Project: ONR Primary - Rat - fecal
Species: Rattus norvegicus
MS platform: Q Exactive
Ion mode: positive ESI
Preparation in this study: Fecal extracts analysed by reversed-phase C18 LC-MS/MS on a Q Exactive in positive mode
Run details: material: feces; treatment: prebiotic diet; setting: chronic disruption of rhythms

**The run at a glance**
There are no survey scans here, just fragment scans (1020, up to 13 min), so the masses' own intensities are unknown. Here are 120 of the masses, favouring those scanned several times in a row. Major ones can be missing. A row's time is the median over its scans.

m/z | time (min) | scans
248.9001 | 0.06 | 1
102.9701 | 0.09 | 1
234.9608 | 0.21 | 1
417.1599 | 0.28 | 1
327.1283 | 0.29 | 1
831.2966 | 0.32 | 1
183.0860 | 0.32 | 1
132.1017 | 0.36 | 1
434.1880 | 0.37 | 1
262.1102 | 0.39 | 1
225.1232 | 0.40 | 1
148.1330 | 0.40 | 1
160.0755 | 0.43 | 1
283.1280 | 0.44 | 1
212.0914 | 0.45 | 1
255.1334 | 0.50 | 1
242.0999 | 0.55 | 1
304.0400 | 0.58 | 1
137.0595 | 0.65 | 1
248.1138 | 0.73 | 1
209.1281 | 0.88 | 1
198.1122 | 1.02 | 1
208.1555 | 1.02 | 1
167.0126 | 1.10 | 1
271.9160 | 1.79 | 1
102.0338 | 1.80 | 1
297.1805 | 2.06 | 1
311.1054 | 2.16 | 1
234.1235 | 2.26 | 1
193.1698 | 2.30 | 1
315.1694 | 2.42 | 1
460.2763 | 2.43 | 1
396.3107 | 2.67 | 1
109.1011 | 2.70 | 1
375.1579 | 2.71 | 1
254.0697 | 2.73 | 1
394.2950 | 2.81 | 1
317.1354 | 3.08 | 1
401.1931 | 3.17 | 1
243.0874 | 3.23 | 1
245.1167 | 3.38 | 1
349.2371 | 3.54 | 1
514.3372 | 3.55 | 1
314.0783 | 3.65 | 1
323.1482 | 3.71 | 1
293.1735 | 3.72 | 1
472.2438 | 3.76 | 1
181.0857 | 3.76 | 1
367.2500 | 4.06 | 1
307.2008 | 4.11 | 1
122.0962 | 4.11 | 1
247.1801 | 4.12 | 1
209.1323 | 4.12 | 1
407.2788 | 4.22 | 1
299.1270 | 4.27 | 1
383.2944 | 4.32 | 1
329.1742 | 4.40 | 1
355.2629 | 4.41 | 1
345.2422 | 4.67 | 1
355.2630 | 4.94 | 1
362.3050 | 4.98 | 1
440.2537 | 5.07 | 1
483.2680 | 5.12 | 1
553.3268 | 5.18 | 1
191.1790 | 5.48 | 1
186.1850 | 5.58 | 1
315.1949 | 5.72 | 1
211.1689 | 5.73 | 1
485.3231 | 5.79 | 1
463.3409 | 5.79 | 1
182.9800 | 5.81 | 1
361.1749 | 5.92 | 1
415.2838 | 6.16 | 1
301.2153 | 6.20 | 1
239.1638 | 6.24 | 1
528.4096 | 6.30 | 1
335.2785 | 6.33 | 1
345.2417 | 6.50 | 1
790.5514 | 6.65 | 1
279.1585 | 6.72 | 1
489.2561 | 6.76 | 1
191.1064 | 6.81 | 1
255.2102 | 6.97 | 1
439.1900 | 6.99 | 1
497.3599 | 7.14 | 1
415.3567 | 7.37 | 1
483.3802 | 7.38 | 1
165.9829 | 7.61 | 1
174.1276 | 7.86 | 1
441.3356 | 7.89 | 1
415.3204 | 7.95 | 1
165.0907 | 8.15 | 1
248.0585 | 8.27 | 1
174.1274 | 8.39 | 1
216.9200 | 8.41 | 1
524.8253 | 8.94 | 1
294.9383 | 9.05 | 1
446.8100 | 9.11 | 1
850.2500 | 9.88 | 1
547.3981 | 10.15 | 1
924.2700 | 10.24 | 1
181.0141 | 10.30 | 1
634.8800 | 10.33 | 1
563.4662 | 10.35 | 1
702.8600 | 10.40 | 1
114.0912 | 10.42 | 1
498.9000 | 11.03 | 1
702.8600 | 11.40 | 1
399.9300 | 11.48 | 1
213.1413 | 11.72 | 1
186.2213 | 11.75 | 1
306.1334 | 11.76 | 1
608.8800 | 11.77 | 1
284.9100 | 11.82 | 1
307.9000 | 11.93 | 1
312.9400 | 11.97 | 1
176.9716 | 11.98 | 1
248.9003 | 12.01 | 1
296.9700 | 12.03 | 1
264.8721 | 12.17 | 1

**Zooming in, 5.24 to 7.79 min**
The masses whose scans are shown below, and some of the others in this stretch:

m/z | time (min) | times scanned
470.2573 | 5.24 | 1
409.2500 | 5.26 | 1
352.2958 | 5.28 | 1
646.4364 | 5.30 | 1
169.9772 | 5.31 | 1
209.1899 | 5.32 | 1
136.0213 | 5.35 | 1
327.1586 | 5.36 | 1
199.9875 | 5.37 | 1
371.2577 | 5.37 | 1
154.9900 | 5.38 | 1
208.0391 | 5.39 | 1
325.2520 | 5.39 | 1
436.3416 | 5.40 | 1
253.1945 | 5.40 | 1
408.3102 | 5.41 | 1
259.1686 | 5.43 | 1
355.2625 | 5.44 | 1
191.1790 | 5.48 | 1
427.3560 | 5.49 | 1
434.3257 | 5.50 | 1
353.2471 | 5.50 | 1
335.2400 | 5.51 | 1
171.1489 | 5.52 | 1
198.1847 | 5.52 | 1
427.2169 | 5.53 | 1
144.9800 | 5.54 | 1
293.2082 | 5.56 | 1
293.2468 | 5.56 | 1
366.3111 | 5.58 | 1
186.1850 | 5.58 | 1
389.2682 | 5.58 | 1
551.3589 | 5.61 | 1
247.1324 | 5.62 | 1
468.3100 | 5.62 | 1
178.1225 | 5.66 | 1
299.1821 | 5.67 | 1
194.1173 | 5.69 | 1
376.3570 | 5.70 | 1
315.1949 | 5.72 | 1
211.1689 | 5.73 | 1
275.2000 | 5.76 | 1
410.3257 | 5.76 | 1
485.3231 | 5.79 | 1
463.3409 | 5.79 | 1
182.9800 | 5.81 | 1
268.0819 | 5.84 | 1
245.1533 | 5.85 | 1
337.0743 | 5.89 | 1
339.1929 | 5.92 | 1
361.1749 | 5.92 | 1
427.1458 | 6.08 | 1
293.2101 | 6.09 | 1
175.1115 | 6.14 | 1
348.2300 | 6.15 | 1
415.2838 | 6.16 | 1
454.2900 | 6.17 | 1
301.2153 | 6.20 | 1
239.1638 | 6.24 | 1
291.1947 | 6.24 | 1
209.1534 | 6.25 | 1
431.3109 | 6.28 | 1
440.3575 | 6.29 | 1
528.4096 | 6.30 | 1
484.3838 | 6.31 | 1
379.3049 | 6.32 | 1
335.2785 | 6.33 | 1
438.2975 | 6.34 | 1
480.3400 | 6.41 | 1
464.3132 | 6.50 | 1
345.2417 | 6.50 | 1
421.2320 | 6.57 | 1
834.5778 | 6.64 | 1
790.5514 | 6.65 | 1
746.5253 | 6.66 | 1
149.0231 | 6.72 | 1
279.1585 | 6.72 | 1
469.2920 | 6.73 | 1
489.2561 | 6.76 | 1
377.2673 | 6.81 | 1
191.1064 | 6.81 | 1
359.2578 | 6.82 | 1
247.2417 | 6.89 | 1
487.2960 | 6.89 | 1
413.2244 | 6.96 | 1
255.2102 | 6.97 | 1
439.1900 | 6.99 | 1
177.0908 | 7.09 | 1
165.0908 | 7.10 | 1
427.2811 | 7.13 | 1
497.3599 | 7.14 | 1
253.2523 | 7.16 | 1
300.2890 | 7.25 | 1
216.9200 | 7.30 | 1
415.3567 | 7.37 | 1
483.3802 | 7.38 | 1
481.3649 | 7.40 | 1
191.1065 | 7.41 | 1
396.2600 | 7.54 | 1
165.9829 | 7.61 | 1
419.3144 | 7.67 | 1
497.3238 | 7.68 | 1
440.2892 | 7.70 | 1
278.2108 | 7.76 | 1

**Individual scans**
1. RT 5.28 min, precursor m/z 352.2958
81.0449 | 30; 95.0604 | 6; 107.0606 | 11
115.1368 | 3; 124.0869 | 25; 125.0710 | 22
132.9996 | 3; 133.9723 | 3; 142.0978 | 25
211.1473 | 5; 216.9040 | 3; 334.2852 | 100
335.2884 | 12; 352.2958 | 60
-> C20H38N3O2+; most likely C20H37N3O2 as [M+H]+. No structure assigned. Estimated probability 0.99. Likely class: Fatty Acyls.
Possible structures for C20H37N3O2 [M+H]+ (probability):
  CCCCCCCCCCCCCC(=O)NC(CO)Cc1cnc[nH]1 (in silico), p=0.21
  not listed, p=0.79
Assigned peaks:
  81.0449 C4H5N2+
  95.0604 C5H7N2+
  107.0606 C6H7N2+
  124.0869 C6H10N3+
  125.0710 C6H9N2O+
  142.0978 C6H12N3O+
  334.2852 C20H36N3O+ (loss of H2O)
  352.2958 C20H38N3O2+ precursor

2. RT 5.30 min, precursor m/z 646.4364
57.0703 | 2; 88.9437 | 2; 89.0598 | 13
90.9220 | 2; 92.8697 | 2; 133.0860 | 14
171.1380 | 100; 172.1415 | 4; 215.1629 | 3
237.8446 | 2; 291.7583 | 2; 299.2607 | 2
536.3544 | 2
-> Likely CCCCCCCC(=O)OCCOCCOCCOCCOCCOCCOCCOCCOCCOCCOCCO (C30H60O13, [M+NH4]+). Estimated probability 0.72.
Possible structures for C30H60O13 [M+NH4]+ (probability):
  CCCCCCCC(=O)OCCOCCOCCOCCOCCOCCOCCOCCOCCOCCOCCO, p=0.72
  CCCCC(CC)C(=O)OCCOCCOCCOCCOCCOCCOCCOCCOCCOCCOCCO, p=0.07
  not listed, p=0.21
Assigned peaks:
  89.0598 C4H9O2+ (*CCOCCO)
  133.0860 C6H13O3+ (*CCOCCOCCO)
  171.1380 C10H19O2+ (*CCOC(=O)CCCCCCC)

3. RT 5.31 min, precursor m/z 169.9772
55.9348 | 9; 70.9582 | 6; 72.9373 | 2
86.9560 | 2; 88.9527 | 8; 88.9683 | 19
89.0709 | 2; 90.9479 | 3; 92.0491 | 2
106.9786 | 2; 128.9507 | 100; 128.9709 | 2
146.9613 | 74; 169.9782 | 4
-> Likely inorganic or metal-containing ion. Estimated probability 0.80.

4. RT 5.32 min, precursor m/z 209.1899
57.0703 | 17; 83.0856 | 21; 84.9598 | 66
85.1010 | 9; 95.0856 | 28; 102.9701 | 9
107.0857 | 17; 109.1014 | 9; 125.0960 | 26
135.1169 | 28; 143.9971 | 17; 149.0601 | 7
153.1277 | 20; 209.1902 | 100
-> Ion formula C14H25O+; adduct and structure open. Estimated probability 1.00.
Assigned peaks:
  57.0703 C4H9+
  83.0856 C6H11+
  85.1010 C6H13+
  95.0856 C7H11+
  107.0857 C8H11+
  109.1014 C8H13+
  125.0960 C8H13O+ (loss of C6H12)
  135.1169 C10H15+ (loss of C4H10O)
  153.1277 C10H17O+ (loss of C4H8)
  209.1902 C14H25O+ precursor

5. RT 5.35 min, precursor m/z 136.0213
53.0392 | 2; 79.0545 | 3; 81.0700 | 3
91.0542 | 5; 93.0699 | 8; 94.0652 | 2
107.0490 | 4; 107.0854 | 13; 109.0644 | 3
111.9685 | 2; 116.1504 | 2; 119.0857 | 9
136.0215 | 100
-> Likely inorganic or metal-containing ion. A better scan would help confirm this. Estimated probability 0.78.

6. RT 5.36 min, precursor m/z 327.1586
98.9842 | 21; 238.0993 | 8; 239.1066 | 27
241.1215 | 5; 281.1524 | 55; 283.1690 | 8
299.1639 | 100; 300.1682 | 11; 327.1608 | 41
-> Ion formula C20H23O4+; adduct and structure open. Estimated probability 1.00.
Possible structures for C20H22O4 [M+H]+ (probability):
  triptonolide, CC(C)c1ccc2c(c1O)C(=O)CC1C3=C(CCC21C)C(=O)OC3, p=0.24
  CC(C)C1=CC2=CC3OC(=O)C4(C)CCC=C(C2=C(O)C1=O)C34C, p=0.11
  CC(C)c1cc2c(cc1O)C1(C)CCCC3(C)C(=O)OC(=C31)C2=O, p=0.09
  Triptoquinonide, CC(C)C1=CC(=O)C2=C(CCC3C4=C(CCC23C)C(=O)OC4)C1=O, p=0.05
  not listed, p=0.51
Assigned peaks:
  239.1066 C16H15O2+ (loss of C4H8O2)
  241.1215 C16H17O2+ (loss of C4H6O2)
  283.1690 C19H23O2+ (loss of CO2)
  299.1639 C19H23O3+ (loss of CO)
  327.1608 C20H23O4+ precursor

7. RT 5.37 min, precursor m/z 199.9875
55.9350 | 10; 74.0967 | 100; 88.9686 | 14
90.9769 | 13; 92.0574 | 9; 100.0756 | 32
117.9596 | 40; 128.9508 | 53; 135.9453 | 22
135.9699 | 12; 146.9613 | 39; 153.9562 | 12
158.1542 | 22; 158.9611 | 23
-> Likely inorganic or metal-containing ion. Estimated probability 0.80.

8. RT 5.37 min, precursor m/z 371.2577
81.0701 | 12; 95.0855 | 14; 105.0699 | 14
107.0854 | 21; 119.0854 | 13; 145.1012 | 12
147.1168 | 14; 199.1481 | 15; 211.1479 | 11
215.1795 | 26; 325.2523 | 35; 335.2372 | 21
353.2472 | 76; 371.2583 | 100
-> Ion formula C24H35O3+; adduct and structure open. Estimated probability 1.00.
Assigned peaks:
  81.0701 C6H9+
  95.0855 C7H11+
  105.0699 C8H9+
  107.0854 C8H11+
  119.0854 C9H11+
  145.1012 C11H13+
  147.1168 C11H15+
  199.1481 C15H19+
  211.1479 C16H19+
  215.1795 C16H23+
  325.2523 C23H33O+ (loss of CH2O2)
  335.2372 C24H31O+ (loss of 2 H2O)
  353.2472 C24H33O2+ (loss of H2O)
  371.2583 C24H35O3+ precursor

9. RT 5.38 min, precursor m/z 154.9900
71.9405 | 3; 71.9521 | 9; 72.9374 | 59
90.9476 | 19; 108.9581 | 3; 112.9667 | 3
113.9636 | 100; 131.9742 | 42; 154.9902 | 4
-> Likely inorganic or metal-containing ion. Estimated probability 0.80.

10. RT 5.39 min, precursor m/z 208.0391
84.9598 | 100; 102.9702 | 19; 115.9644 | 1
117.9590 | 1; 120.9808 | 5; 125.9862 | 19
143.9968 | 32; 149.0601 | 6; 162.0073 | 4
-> Likely calcium adduct ion: CaC7H10N3O2+. Estimated probability 0.80.

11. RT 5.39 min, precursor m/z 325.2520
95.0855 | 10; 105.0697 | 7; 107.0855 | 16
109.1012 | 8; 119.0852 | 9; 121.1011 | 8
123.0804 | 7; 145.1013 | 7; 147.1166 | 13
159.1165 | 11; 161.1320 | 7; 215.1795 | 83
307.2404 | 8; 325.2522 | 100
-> Ion formula C23H33O+; adduct and structure open. Estimated probability 0.99.
Assigned peaks:
  95.0855 C7H11+
  105.0697 C8H9+
  107.0855 C8H11+
  109.1012 C8H13+
  119.0852 C9H11+
  121.1011 C9H13+
  123.0804 C8H11O+
  145.1013 C11H13+
  147.1166 C11H15+
  159.1165 C12H15+
  161.1320 C12H17+
  215.1795 C16H23+
  325.2522 C23H33O+ precursor

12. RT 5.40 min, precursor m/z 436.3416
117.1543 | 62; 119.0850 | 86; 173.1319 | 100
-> Ion formula C26H46NO4+; adduct and structure open. Estimated probability 0.93.
Possible structures for C26H42O4 [M+NH4]+ (probability):
  CC=C1C(O)C2C(CCC3(C)C(C(C)CCC(=O)O)CCC23)C2(C)CCC(O)CC12, p=0.06
  Cc1c(CCCCCC(C)(C)C(=O)O)ccc(CCCCCC(C)(C)C(=O)O)c1C, p=0.04
  Cc1ccc(CCCCCCC(C)(C)C(=O)O)c(C)c1CCCCC(C)(C)OC=O, p=0.03
  not listed, p=0.87
Assigned peaks:
  119.0850 C9H11+
  173.1319 C13H17+

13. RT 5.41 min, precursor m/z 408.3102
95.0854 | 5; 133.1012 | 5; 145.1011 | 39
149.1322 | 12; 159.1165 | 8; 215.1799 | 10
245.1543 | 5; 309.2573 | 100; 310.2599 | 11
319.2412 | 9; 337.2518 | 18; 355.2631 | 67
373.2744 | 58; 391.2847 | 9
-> Level 3: C24H38O4 | [M+NH4]+ | 12-Ketolithocholic acid or isomer | CC(CCC(=O)O)C1CCC2C3CCC4CC(O)CCC4(C)C3CC(=O)C12C.
Assigned peaks:
  95.0854 C7H11+
  133.1012 C10H13+
  145.1011 C11H13+
  149.1322 C11H17+
  159.1165 C12H15+
  215.1799 C16H23+
  309.2573 C23H33+
  337.2518 C24H33O+
  355.2631 C24H35O2+ (loss of 2 H2O + NH3)
  373.2744 C24H37O3+ (loss of H2O + NH3)
  391.2847 C24H39O4+ (loss of NH3)

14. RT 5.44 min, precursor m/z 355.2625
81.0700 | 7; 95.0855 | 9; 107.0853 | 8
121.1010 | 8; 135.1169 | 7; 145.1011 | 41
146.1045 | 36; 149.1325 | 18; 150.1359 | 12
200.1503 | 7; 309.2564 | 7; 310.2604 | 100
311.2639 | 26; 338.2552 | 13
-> Elutes with scan 13, and together they fit one molecule, C24H38O4, as [M+NH4]+ there and [M+H-2H2O]+ here. The ion is then C24H35O2+.

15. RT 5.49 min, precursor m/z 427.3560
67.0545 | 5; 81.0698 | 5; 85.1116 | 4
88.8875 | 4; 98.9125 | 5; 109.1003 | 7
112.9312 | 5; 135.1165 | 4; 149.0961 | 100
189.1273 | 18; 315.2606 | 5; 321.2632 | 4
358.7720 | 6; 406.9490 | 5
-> Ion formula C29H47O2+; adduct and structure open. A better scan would help confirm this. Estimated probability 0.97.
Assigned peaks:
  67.0545 C5H7+
  81.0698 C6H9+
  109.1003 C8H13+
  135.1165 C10H15+
  149.0961 C10H13O+
  189.1273 C13H17O+

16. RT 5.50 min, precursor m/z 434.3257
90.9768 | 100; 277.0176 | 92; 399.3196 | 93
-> Ion formula probably C26H44NO4+.

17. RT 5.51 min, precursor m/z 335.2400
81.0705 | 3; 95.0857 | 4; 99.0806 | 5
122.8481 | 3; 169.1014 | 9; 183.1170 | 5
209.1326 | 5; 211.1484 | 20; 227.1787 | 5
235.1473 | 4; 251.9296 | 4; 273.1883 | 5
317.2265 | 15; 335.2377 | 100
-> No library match. No confident formula. Low-mass fragments fit 99.0806 C6H11O+, 95.0857 C7H11+, 81.0705 C6H9+.

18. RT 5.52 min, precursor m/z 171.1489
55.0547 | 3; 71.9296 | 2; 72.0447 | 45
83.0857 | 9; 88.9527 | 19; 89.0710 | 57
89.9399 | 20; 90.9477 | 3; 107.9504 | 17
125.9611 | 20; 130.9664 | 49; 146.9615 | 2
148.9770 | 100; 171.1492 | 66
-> Ion formula probably C9H19N2O+. Some main peaks are unassigned, so the spectrum may be mixed.

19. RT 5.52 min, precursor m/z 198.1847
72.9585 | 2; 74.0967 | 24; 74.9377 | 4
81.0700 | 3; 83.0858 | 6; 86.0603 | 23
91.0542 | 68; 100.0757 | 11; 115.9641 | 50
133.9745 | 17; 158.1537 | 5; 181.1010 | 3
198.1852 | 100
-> Ion formula probably C12H24NO+. Estimated probability 0.90.
Assigned peaks:
  74.0967 C4H12N+
  81.0700 C6H9+
  83.0858 C6H11+
  86.0603 C4H8NO+
  91.0542 C7H7+
  100.0757 C5H10NO+ (loss of C7H14)
  158.1537 C9H20NO+ (loss of C3H4)
  198.1852 C12H24NO+ precursor

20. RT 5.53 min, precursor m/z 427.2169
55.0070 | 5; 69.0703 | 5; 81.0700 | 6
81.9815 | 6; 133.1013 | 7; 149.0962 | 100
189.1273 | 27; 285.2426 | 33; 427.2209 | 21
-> C18H35O11+ fits the precursor's mass; [M+H]+ of C18H34O11. Structure not assigned.
Assigned peaks:
  69.0703 C5H9+
  81.0700 C6H9+
  133.1013 C10H13+
  149.0962 C10H13O+
  189.1273 C13H17O+
  427.2209 C18H35O11+ precursor

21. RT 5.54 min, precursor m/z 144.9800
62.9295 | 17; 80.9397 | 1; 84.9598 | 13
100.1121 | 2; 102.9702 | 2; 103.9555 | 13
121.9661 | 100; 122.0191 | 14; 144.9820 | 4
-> Likely inorganic or metal-containing ion. Estimated probability 0.80.

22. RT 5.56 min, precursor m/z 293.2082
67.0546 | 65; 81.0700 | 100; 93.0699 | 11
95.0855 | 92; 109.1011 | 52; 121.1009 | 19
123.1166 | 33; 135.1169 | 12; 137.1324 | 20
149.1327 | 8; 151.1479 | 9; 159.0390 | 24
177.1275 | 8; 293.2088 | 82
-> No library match. No confident formula. Low-mass fragments fit 151.1479 C11H19+, 137.1324 C10H17+, 123.1166 C9H15+, 109.1011 C8H13+, 95.0855 C7H11+, 93.0699 C7H9+, 81.0700 C6H9+, 67.0546 C5H7+.

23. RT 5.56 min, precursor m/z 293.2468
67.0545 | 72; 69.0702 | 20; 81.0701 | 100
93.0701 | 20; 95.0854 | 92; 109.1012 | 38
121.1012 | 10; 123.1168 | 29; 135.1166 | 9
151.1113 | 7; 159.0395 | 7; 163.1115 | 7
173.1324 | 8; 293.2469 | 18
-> A weak lead: FA 18:3 methyl ester, C19H32O2, [M+H]+. Estimated probability 0.57.
Assigned peaks:
  67.0545 C5H7+
  69.0702 C5H9+
  81.0701 C6H9+
  93.0701 C7H9+
  95.0854 C7H11+
  109.1012 C8H13+
  121.1012 C9H13+
  123.1168 C9H15+
  135.1166 C10H15+
  151.1113 C10H15O+
  163.1115 C11H15O+
  293.2469 C19H33O2+ precursor

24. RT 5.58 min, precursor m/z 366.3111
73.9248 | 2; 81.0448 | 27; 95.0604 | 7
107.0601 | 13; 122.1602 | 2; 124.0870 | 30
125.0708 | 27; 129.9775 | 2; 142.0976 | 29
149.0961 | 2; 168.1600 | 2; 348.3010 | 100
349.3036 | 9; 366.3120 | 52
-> C21H40N3O2+; most likely C21H39N3O2 as [M+H]+. No structure assigned. Estimated probability 0.99.
Possible structures for C21H39N3O2 [M+H]+ (probability):
  CCCCCCCCCCCCCCC(=O)NC(CO)Cc1cnc[nH]1 (in silico), p=0.17
  not listed, p=0.83
Assigned peaks:
  81.0448 C4H5N2+
  95.0604 C5H7N2+
  107.0601 C6H7N2+
  124.0870 C6H10N3+
  125.0708 C6H9N2O+
  142.0976 C6H12N3O+
  348.3010 C21H38N3O+ (loss of H2O)
  366.3120 C21H40N3O2+ precursor

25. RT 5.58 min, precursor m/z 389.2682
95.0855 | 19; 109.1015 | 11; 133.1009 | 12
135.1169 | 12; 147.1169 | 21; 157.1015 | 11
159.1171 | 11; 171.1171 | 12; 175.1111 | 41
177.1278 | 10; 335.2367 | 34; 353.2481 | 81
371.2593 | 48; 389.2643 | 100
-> Level 3: C24H36O4 | [M+H]+ | CC(CCC(=O)O)C1CCC2C3CC(=O)C4CC(=O)CCC4(C)C3CCC12C or isomer Alternative with the same formula: CC(CCC(=O)O)C1CCC2C3C(=O)CC4CC(=O)CCC4(C)C3CCC12C.
Assigned peaks:
  95.0855 C7H11+
  133.1009 C10H13+
  135.1169 C10H15+
  147.1169 C11H15+
  157.1015 C12H13+
  159.1171 C12H15+
  171.1171 C13H15+
  175.1111 C12H15O+
  177.1278 C12H17O+
  335.2367 C24H31O+ (loss of 3 H2O)
  353.2481 C24H33O2+ (loss of 2 H2O)
  371.2593 C24H35O3+ (loss of H2O)
  389.2643 C24H37O4+ precursor

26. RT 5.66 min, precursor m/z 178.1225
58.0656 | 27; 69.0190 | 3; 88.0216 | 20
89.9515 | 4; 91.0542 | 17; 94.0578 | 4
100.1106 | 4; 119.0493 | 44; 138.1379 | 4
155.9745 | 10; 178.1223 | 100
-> Ion formula C11H16NO+; adduct and structure open. A better scan would help confirm this. Estimated probability 0.98.
Possible structures for C11H16NO [M]+ (probability):
  trimethyl(phenacyl)azanium, C[N+](C)(C)CC(=O)c1ccccc1, p=0.20
  (3-formylphenyl)methyl-trimethylazanium, C[N+](C)(C)Cc1cccc(C=O)c1, p=0.16
  (2-formylphenyl)methyl-trimethylazanium, C[N+](C)(C)Cc1ccccc1C=O, p=0.15
  (4-formylphenyl)methyl-trimethylazanium, C[N+](C)(C)Cc1ccc(C=O)cc1, p=0.03
  not listed, p=0.46
Assigned peaks:
  58.0656 C3H8N+
  91.0542 C7H7+ (loss of C4H9NO)
  119.0493 C8H7O+ (loss of C3H9N)
  178.1223 C11H16NO+ precursor

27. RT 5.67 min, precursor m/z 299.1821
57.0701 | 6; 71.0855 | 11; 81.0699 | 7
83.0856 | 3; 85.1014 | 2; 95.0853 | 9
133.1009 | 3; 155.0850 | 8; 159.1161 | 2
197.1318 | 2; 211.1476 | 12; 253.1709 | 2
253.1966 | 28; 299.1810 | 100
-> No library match. No confident formula. Low-mass fragments fit 155.0850 C12H11+, 133.1009 C10H13+, 95.0853 C7H11+, 85.1014 C6H13+, 83.0856 C6H11+, 81.0699 C6H9+, 71.0855 C5H11+, 57.0701 C4H9+.

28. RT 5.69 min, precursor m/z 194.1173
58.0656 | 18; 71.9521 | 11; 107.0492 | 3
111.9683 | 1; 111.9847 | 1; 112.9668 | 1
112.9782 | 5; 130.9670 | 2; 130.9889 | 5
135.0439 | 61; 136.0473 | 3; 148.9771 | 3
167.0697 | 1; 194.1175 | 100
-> C11H16NO2+; most likely C11H16NO2 as [M]+. No structure assigned. Estimated probability 0.80.
Possible structures for C11H16NO2 [M]+ (probability):
  (4-carboxyphenyl)methyl-trimethylazanium, C[N+](C)(C)Cc1ccc(C(=O)O)cc1, p=0.48
  (3-carboxyphenyl)methyl-trimethylazanium, C[N+](C)(C)Cc1cccc(C(=O)O)c1, p=0.03
  not listed, p=0.49
Assigned peaks:
  58.0656 C3H8N+
  107.0492 C7H7O+ (loss of C4H9NO)
  135.0439 C8H7O2+ (loss of C3H9N)
  194.1175 C11H16NO2+ precursor

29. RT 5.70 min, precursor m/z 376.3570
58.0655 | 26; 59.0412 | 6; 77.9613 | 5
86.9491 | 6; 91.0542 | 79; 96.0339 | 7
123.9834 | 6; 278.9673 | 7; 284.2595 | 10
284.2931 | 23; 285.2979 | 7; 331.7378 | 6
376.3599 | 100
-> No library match. Candidate ion formulas, none certain: C25H46NO+, score 0.48. Low-mass fragments fit 91.0542 C7H7+, 58.0655 C3H8N+.

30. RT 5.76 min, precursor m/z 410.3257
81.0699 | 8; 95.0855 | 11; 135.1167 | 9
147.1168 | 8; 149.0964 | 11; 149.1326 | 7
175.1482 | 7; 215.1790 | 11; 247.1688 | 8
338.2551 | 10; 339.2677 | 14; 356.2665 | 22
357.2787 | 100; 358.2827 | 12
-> Likely Deoxycholic acid, CC(CCC(=O)O)C1CCC2C3CCC4CC(O)CCC4(C)C3CC(O)C12C or a close isomer (C24H40O4, [M+NH4]+). Estimated probability 0.83. Likely class: Steroids and steroid derivatives.
Possible structures for C24H40O4 [M+NH4]+ (probability):
  Deoxycholic acid, CC(CCC(=O)O)C1CCC2C3CCC4CC(O)CCC4(C)C3CC(O)C12C, p=0.35
  Hyodeoxycholic acid, CC(CCC(=O)O)C1CCC2C3CC(O)C4CC(O)CCC4(C)C3CCC12C, p=0.08
  ChenoDeoxyCholic acid, CC(CCC(=O)O)C1CCC2C3C(O)CC4CC(O)CCC4(C)C3CCC12C, p=0.08
  CC(CCC(=O)O)C1CCC2C3CCC4CC(O)CCC4(C)C3C(O)CC12C, p=0.04
  11beta,12beta-Dihydroxy-5beta-cholan-24-oic Acid, CC(CCC(=O)O)C1CCC2C3CCC4CCCCC4(C)C3C(O)C(O)C12C, p=0.04
  not listed, p=0.41
Assigned peaks:
  81.0699 C6H9+
  95.0855 C7H11+
  135.1167 C10H15+
  147.1168 C11H15+
  149.0964 C10H13O+
  149.1326 C11H17+
  175.1482 C13H19+
  215.1790 C16H23+
  339.2677 C24H35O+
  357.2787 C24H37O2+ (loss of 2 H2O + NH3)

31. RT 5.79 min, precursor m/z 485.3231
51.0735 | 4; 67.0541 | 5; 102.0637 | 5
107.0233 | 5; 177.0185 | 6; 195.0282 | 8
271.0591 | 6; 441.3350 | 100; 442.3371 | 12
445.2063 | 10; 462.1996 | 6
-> Ion formula probably C28H46NaO5+. Another ion of the same compound would help confirm this. Estimated probability 0.54.
Assigned peaks:
  67.0541 C5H7+
  177.0185 C9H5O4+
  195.0282 C9H7O5+
  441.3350 C27H46NaO3+ (loss of CO2)

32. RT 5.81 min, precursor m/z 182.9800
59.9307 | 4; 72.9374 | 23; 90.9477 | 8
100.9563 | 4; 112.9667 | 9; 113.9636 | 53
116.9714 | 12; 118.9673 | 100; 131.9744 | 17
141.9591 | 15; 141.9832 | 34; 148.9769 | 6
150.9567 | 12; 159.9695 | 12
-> Likely inorganic or metal-containing ion. Estimated probability 0.80.

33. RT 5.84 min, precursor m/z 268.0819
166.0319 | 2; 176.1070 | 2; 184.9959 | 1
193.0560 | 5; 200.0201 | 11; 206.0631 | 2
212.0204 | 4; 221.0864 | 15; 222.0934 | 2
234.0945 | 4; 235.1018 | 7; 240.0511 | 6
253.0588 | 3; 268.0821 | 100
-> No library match. Candidate ion formulas, none certain: C13H18NOS2+, score 0.89. Top candidate: [M+H]+ of C13H17NOS2. Assuming C13H18NOS2+: assigned product ions: 240.0511 C11H14NOS2+, 234.0945 C13H16NOS+, 212.0204 C9H10NOS2+, 206.0631 C11H12NOS+, 200.0201 C8H10NOS2+, 176.1070 C11H14NO+, 166.0319 C8H8NOS+. Precursor loses C2H4 to 240.0511, H2S to 234.0945, C4H8 to 212.0204, C5H8 to 200.0201.

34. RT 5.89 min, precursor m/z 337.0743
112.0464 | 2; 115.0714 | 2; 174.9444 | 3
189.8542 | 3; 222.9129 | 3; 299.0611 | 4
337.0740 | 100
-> Likely siloxane background ion. A better scan would help confirm this. Estimated probability 0.93.

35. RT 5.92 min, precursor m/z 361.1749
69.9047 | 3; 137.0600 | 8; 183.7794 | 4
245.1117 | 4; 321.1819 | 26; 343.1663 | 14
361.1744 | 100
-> Formula C19H24N2O5 ([M+H]+), rings plus double bonds: 9. No structure assigned.
Assigned peaks:
  137.0600 C8H9O2+
  343.1663 C19H23N2O4+ (loss of H2O)
  361.1744 C19H25N2O5+ precursor

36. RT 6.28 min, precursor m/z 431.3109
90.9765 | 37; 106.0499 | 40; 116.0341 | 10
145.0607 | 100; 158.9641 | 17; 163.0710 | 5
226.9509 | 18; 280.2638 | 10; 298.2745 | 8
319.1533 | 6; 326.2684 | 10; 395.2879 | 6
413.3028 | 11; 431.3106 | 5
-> C22H43N2O6+; most likely C22H42N2O6 as [M+H]+. No structure assigned. Estimated probability 0.97.
Assigned peaks:
  106.0499 C3H8NO3+
  116.0341 C4H6NO3+
  145.0607 C5H9N2O3+
  163.0710 C5H11N2O4+
  280.2638 C18H34NO+
  298.2745 C18H36NO2+
  326.2684 C19H36NO3+
  431.3106 C22H43N2O6+ precursor

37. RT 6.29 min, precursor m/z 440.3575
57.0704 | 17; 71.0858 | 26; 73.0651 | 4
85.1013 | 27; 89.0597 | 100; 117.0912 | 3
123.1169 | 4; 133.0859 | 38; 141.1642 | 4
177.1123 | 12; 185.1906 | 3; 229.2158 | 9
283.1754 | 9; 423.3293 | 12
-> C22H50NO7+; most likely C22H46O7 as [M+NH4]+. No structure assigned. Estimated probability 0.95.
Possible structures for C22H46O7 [M+NH4]+ (probability):
  CCCCCCCCCCOCCOCCOCCOCCOCCOCCO, p=0.45
  CC(C)CCCCCCCOCCOCCOCCOCCOCCOCCO, p=0.06
  not listed, p=0.49
Assigned peaks:
  57.0704 C4H9+
  71.0858 C5H11+
  85.1013 C6H13+
  89.0597 C4H9O2+
  133.0859 C6H13O3+
  177.1123 C8H17O4+
  229.2158 C14H29O2+
  283.1754 C12H27O7+

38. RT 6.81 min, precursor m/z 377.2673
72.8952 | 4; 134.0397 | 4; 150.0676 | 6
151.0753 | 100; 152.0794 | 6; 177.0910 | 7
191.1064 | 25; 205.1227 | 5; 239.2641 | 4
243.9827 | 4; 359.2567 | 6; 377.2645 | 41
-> Ion formula C23H37O4+; adduct and structure open. Estimated probability 0.96. Likely class: Benzopyrans.
Assigned peaks:
  151.0753 C9H11O2+
  177.0910 C11H13O2+
  191.1064 C12H15O2+
  205.1227 C13H17O2+
  359.2567 C23H35O3+ (loss of H2O)
  377.2645 C23H37O4+ precursor

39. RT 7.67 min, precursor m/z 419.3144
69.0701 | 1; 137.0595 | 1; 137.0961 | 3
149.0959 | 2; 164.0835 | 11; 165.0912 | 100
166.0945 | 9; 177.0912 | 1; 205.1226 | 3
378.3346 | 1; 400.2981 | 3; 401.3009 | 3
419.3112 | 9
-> Ion formula probably C26H43O4+. Estimated probability 0.77.
Assigned peaks:
  164.0835 C10H12O2+•
  165.0912 C10H13O2+
  419.3112 C26H43O4+ precursor

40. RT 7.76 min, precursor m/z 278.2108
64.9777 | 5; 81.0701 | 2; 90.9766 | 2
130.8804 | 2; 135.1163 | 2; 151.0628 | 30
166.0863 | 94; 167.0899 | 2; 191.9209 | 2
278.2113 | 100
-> Best structure, with high confidence: 2-Ethylhexyl 4-(dimethylamino)benzoate, CCCCC(CC)COC(=O)c1ccc(N(C)C)cc1 (C17H27NO2, [M+H]+). Estimated probability 0.95. Likely class: Benzene and substituted derivatives.
Possible structures for C17H27NO2 [M+H]+ (probability):
  2-Ethylhexyl 4-(dimethylamino)benzoate, CCCCC(CC)COC(=O)c1ccc(N(C)C)cc1, p=0.95
  not listed, p=0.05
Assigned peaks:
  151.0628 C8H9NO2+•
  166.0863 C9H12NO2+ (*OC(=O)c1ccc(N(C)C)cc1)
  278.2113 C17H28NO2+ precursor

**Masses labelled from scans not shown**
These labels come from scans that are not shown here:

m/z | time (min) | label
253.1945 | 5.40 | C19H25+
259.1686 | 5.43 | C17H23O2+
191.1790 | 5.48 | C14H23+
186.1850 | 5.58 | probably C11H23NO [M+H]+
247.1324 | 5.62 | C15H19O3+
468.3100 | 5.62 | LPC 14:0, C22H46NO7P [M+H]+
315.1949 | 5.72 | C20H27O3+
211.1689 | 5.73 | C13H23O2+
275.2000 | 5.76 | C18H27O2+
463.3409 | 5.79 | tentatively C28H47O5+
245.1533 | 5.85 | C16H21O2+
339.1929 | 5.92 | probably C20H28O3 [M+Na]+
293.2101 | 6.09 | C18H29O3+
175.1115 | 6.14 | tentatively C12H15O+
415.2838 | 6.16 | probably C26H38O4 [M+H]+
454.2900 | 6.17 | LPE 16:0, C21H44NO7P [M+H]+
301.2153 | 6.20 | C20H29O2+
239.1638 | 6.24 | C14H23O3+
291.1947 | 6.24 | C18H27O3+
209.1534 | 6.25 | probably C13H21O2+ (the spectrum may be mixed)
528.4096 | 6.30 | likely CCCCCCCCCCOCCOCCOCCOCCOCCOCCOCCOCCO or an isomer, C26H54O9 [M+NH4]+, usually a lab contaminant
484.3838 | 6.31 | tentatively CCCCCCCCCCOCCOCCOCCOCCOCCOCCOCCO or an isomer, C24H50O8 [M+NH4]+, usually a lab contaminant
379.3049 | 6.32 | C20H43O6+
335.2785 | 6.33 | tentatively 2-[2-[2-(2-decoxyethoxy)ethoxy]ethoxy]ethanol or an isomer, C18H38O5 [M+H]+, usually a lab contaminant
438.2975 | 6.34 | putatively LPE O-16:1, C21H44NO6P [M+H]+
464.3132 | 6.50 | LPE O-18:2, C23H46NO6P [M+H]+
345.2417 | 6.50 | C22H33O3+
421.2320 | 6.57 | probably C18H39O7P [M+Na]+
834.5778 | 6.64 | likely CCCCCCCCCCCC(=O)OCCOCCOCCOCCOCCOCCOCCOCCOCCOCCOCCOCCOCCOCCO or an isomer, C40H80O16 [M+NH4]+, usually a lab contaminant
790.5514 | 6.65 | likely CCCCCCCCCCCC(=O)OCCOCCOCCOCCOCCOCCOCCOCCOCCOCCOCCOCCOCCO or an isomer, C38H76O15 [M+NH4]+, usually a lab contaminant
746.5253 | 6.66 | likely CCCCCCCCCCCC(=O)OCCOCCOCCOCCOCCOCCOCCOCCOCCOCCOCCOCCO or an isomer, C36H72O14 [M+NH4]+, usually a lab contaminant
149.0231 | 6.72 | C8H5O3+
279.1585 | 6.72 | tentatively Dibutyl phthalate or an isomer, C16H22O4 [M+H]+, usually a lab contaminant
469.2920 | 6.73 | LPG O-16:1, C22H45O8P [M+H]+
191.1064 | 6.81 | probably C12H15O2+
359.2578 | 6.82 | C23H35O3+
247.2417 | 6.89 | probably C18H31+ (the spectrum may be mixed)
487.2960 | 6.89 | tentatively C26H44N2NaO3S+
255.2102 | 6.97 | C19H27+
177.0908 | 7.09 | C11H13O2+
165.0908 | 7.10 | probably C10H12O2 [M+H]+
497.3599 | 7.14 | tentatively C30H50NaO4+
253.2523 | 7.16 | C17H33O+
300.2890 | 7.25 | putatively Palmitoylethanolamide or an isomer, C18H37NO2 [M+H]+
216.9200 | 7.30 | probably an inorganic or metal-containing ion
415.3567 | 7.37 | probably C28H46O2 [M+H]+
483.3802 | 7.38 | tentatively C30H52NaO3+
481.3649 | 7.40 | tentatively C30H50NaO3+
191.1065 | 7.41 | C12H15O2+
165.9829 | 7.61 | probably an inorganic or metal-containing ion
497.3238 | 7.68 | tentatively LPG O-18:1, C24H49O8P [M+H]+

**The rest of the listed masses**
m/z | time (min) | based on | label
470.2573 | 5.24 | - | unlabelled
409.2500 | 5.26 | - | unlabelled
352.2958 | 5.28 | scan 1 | probably C20H37N3O2 [M+H]+
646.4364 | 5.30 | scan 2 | likely CCCCCCCC(=O)OCCOCCOCCOCCOCCOCCOCCOCCOCCOCCOCCO, C30H60O13 [M+NH4]+, usually a lab contaminant
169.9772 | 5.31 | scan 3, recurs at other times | probably an inorganic or metal-containing ion (perhaps background, or a peak's tail)
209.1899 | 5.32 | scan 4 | C14H25O+
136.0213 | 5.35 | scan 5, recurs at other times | probably an inorganic or metal-containing ion (perhaps background, or a peak's tail)
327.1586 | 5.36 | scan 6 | C20H23O4+
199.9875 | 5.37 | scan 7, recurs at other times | probably an inorganic or metal-containing ion (perhaps background, or a peak's tail)
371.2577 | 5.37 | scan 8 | C24H35O3+
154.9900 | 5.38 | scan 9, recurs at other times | probably an inorganic or metal-containing ion (perhaps background, or a peak's tail)
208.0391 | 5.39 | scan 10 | probably a calcium adduct ion
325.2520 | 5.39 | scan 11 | C23H33O+
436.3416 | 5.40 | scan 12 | C26H46NO4+
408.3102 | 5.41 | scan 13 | tentatively 12-Ketolithocholic acid or an isomer, C24H38O4 [M+NH4]+
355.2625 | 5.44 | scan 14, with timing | probably [M+H-2H2O]+ of the molecule that gives 408.3102 (tentatively 12-Ketolithocholic acid or an isomer)
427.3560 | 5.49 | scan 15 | probably C29H47O2+
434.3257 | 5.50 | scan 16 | tentatively C26H44NO4+
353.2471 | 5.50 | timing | probably [M+H-2H2O]+ of the molecule that gives 389.2682 (C24H36O4)
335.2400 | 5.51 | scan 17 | unlabelled
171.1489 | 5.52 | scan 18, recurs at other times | tentatively C9H19N2O+ (the spectrum may be mixed) (perhaps background, or a peak's tail)
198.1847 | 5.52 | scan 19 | tentatively C12H24NO+
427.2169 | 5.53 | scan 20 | probably C18H34O11 [M+H]+
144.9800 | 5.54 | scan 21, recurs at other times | probably an inorganic or metal-containing ion (perhaps background, or a peak's tail)
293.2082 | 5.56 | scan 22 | unlabelled
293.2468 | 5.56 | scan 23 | tentatively FA 18:3 methyl ester, C19H32O2 [M+H]+
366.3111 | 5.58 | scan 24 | probably C21H39N3O2 [M+H]+
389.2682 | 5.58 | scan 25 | tentatively CC(CCC(=O)O)C1CCC2C3CC(=O)C4CC(=O)CCC4(C)C3CCC12C or an isomer, C24H36O4 [M+H]+
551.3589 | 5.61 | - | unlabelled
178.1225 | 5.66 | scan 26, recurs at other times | probably C11H16NO+ (perhaps background, or a peak's tail)
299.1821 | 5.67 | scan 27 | unlabelled
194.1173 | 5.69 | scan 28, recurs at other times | probably C11H16NO2 [M]+ (perhaps background, or a peak's tail)
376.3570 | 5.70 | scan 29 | unlabelled
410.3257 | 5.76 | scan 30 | likely Deoxycholic acid or an isomer, C24H40O4 [M+NH4]+
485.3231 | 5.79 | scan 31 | tentatively C28H46NaO5+
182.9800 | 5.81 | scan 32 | probably an inorganic or metal-containing ion
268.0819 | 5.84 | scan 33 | unlabelled
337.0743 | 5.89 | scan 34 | probably a siloxane background ion
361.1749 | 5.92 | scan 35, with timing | probably C19H24N2O5 [M+H]+, though it may just be [M+2Na-H]+ of the molecule that gives 339.1929 (C20H28O3)
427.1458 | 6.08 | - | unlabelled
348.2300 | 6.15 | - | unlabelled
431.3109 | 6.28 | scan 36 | probably C22H42N2O6 [M+H]+
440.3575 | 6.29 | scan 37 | probably C22H46O7 [M+NH4]+, in a PEG-type series, so probably a contaminant
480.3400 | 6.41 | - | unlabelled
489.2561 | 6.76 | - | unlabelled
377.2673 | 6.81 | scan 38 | C23H37O4+
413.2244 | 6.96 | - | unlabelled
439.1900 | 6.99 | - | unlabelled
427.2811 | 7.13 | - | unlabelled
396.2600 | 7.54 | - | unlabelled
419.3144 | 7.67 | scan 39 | tentatively C26H43O4+
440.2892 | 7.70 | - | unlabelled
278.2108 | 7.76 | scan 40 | 2-Ethylhexyl 4-(dimethylamino)benzoate, C17H27NO2 [M+H]+

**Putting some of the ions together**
- At 5.41 min, 2 masses probably come from one molecule, tentatively 12-Ketolithocholic acid or an isomer (C24H38O4): 408.3102 [M+NH4]+ and 355.2625 [M+H-2H2O]+.
- At 5.58 min, 2 masses probably come from one molecule, tentatively CC(CCC(=O)O)C1CCC2C3CC(=O)C4CC(=O)CCC4(C)C3CCC12C or an isomer (C24H36O4): 389.2682 [M+H]+ and 353.2471 [M+H-2H2O]+.